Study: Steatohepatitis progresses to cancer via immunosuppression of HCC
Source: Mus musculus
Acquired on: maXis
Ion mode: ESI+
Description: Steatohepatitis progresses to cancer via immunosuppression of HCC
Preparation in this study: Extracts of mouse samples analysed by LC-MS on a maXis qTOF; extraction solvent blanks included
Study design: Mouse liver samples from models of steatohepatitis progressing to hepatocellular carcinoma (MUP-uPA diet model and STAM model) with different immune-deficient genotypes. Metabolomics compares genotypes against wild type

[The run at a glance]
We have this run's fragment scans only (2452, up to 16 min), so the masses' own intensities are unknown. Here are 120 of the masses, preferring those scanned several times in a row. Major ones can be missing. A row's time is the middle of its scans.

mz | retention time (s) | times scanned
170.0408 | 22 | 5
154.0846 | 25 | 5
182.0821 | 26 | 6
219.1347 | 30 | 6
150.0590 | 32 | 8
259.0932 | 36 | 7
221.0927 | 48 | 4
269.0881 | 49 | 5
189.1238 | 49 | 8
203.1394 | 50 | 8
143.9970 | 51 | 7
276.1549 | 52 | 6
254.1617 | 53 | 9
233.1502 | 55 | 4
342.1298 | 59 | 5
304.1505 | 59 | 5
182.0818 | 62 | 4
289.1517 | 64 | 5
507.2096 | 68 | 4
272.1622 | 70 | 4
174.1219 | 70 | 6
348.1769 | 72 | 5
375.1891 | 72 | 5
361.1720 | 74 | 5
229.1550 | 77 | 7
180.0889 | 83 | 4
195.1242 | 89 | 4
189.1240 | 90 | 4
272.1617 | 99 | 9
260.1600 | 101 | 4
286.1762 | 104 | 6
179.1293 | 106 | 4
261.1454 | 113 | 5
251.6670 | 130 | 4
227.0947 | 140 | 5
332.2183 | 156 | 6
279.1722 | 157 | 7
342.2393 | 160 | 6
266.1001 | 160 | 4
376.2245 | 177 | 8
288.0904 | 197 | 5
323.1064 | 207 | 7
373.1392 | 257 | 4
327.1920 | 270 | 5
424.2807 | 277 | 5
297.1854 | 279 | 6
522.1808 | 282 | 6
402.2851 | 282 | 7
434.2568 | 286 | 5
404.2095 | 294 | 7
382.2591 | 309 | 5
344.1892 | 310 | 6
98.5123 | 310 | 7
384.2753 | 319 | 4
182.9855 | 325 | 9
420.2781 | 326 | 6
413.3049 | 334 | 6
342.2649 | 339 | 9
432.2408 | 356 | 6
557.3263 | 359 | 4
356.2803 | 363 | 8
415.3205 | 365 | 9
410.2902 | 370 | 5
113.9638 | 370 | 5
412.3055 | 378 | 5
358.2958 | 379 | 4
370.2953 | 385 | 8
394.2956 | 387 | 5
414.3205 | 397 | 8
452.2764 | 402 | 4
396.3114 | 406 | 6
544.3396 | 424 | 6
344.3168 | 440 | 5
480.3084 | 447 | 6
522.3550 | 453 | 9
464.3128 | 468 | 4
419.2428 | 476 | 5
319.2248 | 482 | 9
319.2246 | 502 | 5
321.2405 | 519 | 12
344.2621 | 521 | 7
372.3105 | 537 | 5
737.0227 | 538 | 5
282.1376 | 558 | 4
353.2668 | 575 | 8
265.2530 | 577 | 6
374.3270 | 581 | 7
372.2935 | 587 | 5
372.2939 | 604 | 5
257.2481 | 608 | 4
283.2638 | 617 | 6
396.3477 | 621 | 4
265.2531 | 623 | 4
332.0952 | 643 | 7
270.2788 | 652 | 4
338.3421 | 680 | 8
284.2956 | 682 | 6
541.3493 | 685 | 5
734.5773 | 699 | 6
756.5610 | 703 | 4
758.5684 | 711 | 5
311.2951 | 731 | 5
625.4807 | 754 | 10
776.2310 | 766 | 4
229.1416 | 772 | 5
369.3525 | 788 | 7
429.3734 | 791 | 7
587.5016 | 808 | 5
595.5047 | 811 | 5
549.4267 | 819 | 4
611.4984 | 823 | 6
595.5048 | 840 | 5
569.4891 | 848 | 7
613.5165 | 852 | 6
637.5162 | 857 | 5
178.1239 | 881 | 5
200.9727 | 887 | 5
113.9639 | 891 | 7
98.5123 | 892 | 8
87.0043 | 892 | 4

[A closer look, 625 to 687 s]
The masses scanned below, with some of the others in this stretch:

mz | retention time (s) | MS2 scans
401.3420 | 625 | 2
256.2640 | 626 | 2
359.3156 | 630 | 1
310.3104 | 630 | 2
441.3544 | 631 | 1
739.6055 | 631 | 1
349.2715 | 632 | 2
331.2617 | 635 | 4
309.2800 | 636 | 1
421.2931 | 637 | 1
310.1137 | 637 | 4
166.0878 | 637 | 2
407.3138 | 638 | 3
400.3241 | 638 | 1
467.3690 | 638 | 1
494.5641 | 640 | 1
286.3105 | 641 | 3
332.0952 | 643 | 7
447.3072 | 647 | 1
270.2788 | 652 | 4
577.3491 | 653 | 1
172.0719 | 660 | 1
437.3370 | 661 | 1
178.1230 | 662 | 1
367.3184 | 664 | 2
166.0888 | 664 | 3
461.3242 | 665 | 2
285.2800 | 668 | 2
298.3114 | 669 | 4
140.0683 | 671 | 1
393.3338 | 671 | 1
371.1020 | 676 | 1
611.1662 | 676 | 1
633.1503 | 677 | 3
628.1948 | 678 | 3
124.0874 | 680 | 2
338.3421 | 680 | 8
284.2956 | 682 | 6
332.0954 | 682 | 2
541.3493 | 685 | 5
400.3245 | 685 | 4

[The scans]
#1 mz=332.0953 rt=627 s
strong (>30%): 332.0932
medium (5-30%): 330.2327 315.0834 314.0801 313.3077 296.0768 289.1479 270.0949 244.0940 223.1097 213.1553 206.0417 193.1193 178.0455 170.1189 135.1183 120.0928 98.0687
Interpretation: Tentative composition C11H19NNaO9+. This scan alone may not settle the call.

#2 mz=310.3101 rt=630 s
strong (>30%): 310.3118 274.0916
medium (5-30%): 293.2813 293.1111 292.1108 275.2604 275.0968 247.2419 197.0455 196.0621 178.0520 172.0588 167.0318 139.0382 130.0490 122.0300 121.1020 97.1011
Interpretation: Tentative composition C20H40NO+. This scan alone may not settle the call. Much of the strong signal is not assigned to this ion.

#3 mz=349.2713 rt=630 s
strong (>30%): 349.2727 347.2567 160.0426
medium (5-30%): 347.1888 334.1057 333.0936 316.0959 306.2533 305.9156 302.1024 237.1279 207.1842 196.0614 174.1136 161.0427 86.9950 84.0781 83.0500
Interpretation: Tentative composition C22H37O3+. This scan alone may not settle the call. Much of the strong signal is not assigned to this ion.

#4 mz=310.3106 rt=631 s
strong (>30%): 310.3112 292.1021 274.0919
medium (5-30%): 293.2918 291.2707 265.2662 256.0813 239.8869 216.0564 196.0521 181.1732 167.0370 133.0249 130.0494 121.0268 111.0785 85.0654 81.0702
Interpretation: Tentative composition C20H40NO+. This scan alone may not settle the call.

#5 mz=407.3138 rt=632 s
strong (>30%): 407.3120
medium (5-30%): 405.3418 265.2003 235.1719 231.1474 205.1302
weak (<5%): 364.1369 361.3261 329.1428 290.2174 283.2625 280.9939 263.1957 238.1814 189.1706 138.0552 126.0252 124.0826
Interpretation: Tentative composition C25H43O4+. Possibly formed in the source.

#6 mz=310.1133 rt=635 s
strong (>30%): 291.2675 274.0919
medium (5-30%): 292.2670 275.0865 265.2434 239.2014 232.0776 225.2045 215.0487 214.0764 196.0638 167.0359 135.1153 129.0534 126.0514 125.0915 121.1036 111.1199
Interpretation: [M+H]+ of C11H19NO9; best candidate, uncertain: N-acetylneuraminate, CC(=O)NC1C(O)CC(O)(C(=O)O)OC1C(O)C(O)CO.

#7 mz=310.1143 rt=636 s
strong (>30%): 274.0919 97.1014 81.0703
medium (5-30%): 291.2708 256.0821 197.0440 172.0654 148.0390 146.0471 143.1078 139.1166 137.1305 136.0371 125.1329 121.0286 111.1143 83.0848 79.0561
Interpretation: Composition C11H20NO9+; not identified further. This scan alone may not settle the call.
Structure candidates for C11H19NO9 [M+H]+, most likely first:
- Aceneuramic acid, CC(=O)NC(C(O)CC(=O)C(=O)O)C(O)C(O)C(O)CO, p=0.32
- N-acetylneuraminate, CC(=O)NC1C(O)CC(O)(C(=O)O)OC1C(O)C(O)CO, p=0.15
- CC(=O)NC(C(O)C(O)CO)C1OC(O)(C(=O)O)CC1O, p=0.11
- other, p=0.42
Peaks:
- 81.0703: C6H9+
- 83.0848: C6H11+
- 97.1014: C7H13+
- 121.0286: C7H5O2+
- 125.1329: C9H17+
- 143.1078: C8H15O2+
- 148.0390: C8H6NO2+
- 197.0440: C9H9O5+
- 256.0821: C11H14NO6+ (loss of 3 H2O)
- 274.0919: C11H16NO7+ (loss of 2 H2O)

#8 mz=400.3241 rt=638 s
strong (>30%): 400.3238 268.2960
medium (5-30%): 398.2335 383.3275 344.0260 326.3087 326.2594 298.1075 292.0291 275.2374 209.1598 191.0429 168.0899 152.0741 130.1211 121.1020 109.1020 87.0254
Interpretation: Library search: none. No formula scored well. Low-mass fragments fit 121.1020 C9H13+, 109.1020 C8H13+.

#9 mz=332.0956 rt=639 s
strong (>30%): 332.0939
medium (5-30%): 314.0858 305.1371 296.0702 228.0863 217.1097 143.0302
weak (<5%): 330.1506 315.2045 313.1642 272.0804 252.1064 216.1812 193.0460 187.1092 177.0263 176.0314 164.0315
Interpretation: Ion C11H19NNaO9+, likely [M+Na]+ of C11H19NO9; structure open.

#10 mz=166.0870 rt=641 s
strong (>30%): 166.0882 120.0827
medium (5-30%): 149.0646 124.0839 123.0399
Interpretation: Composition C9H12NO2+; not identified further.

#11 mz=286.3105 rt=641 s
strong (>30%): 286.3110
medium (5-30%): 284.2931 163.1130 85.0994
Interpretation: Tentative composition C18H40NO+.

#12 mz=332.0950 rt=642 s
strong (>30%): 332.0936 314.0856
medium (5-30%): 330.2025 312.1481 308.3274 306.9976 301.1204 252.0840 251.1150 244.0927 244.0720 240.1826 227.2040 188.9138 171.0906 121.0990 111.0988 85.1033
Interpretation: Composition C11H19NNaO9+; not identified further. This scan alone may not settle the call.

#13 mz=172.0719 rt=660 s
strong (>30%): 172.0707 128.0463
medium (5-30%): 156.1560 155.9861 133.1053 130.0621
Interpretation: C6H9N3O3, seen as [M+H]+; assigned to Metronidazole, Cc1ncc([N+](=O)[O-])n1CCO. Likely class: Azoles.
Structure candidates for C6H9N3O3 [M+H]+, most likely first:
- Metronidazole, Cc1ncc([N+](=O)[O-])n1CCO, p=0.96
- other, p=0.04
Peaks:
- 128.0463: C4H6N3O2+ (loss of C2H4O)
- 130.0621: C4H8N3O2+ (loss of C2H2O)
- 172.0707: precursor

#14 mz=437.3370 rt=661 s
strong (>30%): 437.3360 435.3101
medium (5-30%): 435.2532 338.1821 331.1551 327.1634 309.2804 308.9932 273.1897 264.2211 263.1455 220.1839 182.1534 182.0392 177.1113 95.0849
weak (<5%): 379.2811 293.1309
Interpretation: Tentative composition C28H46NaO2+. This ion alone may not settle the call.

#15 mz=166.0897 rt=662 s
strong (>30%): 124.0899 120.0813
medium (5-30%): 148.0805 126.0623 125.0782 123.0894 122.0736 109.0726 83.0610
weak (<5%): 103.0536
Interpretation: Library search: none. No formula scored well.

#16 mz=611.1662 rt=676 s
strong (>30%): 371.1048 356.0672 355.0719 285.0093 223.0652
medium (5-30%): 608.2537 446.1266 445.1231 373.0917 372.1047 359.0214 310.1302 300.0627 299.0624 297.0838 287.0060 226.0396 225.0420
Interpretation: Tentative composition C27H31O16+. This ion alone may not settle the call.
Peaks:
- 225.0420: C10H9O6+
- 285.0093: C7H9O12+
- 287.0060: C10H7O10+
- 297.0838: C10H17O10+
- 299.0624: C9H15O11+
- 359.0214: C13H11O12+
- 373.0917: C19H17O8+
- 445.1231: C15H25O15+

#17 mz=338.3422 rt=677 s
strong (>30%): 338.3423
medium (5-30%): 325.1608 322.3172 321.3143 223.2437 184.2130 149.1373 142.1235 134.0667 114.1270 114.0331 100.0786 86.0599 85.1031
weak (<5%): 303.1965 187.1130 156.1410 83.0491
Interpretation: Likely the lipid FA 22:1 amide (C22H43NO, [M+H]+).

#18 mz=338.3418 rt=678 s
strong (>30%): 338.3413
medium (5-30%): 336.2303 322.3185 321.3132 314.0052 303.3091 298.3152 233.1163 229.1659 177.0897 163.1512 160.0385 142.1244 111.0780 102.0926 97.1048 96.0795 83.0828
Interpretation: Tentative composition C22H44NO+.

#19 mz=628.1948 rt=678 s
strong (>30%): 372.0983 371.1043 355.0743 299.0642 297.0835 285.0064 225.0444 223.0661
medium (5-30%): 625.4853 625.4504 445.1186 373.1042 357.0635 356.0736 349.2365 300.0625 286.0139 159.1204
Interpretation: Likely siloxane background ion.

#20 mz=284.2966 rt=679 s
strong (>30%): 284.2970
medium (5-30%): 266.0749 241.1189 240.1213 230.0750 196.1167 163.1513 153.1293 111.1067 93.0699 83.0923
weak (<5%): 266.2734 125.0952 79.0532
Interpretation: Tentative composition C18H38NO+. This scan alone may not settle the call.

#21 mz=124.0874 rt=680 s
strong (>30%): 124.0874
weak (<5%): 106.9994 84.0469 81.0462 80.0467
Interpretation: Tentative composition C6H10N3+.

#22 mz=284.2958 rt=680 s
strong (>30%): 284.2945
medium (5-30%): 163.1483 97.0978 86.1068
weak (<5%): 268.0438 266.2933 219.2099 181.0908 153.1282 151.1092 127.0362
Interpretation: Tentative composition C18H38NO+. This scan alone may not settle the call.

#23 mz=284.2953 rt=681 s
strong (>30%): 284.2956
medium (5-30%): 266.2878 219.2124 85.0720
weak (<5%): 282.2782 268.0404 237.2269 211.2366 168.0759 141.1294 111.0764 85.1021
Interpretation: Tentative composition C18H38NO+.

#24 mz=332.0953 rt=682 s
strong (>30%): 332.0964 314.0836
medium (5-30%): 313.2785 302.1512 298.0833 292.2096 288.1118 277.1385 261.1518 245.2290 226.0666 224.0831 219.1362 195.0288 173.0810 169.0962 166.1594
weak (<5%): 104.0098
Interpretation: Composition C11H19NNaO9+; not identified further. This ion alone may not settle the call.

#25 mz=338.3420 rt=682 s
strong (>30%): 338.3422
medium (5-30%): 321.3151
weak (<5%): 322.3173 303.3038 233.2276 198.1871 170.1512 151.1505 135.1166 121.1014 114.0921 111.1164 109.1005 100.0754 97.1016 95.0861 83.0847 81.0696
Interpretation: Tentatively the lipid FA 22:1 amide (C22H43NO, [M+H]+).
Peaks:
- 81.0696: C6H9+
- 83.0847: C6H11+
- 95.0861: C7H11+
- 97.1016: C7H13+
- 100.0754: C5H10NO+
- 109.1005: C8H13+
- 111.1164: C8H15+
- 114.0921: C6H12NO+
- 121.1014: C9H13+
- 135.1166: C10H15+
- 198.1871: C12H24NO+
- 303.3038: C22H39+ (loss of H2O + NH3)
- 321.3151: C22H41O+ (loss of NH3)
- 338.3422: precursor

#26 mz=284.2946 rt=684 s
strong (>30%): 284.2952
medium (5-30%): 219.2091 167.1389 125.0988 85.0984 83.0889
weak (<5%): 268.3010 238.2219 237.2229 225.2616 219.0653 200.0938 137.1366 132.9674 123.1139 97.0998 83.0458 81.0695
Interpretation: Tentative composition C18H38NO+.

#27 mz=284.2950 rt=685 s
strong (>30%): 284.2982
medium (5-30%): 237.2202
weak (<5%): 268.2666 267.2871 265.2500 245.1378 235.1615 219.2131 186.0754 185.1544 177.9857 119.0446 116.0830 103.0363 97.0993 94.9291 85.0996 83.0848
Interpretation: Tentative composition C18H38NO+.

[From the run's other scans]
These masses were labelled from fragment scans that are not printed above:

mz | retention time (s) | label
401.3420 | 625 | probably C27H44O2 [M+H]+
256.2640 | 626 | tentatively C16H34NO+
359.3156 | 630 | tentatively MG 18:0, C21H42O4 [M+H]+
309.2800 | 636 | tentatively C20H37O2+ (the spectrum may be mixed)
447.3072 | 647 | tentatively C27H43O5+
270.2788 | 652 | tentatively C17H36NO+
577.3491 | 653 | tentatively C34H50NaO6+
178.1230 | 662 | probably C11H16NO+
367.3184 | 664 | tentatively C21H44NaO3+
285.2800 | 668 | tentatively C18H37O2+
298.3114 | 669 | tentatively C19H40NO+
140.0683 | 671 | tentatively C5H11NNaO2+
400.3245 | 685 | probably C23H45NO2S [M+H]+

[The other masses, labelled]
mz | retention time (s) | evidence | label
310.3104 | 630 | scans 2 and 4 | tentatively C20H40NO+ (the spectrum may be mixed)
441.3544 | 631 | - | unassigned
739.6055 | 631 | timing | probably [2M+Na]+ of the molecule that gives 359.3156 (tentatively MG 18:0)
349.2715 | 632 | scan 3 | tentatively C22H37O3+ (the spectrum may be mixed)
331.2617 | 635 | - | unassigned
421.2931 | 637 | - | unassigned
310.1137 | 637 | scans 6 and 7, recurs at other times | tentatively N-acetylneuraminate, C11H19NO9 [M+H]+ (perhaps background, or a peak's tail)
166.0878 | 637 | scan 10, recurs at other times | probably C9H12NO2+ (perhaps background, or a peak's tail)
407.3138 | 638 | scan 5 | tentatively C25H43O4+
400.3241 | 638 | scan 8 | unassigned
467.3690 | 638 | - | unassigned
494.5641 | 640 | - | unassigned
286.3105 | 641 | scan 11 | tentatively C18H40NO+
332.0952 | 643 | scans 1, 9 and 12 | probably C11H19NO9 [M+Na]+
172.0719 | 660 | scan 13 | Metronidazole, C6H9N3O3 [M+H]+
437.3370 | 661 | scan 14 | tentatively C28H46NaO2+
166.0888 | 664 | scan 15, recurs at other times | unassigned (perhaps background, or a peak's tail)
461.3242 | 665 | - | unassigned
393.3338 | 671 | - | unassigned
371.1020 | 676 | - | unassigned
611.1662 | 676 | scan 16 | tentatively C27H31O16+
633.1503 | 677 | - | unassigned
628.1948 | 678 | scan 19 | probably a siloxane background ion
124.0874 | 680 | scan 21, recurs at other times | tentatively C6H10N3+ (perhaps background, or a peak's tail)
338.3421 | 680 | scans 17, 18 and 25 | likely FA 22:1 amide, C22H43NO [M+H]+, usually a lab contaminant
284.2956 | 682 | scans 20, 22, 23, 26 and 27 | tentatively C18H38NO+
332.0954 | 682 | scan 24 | probably C11H19NNaO9+
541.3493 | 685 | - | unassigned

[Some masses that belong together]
- At 630 s, 2 masses probably come from one molecule, tentatively MG 18:0 (C21H42O4): 359.3156 [M+H]+ and 739.6055 [2M+Na]+.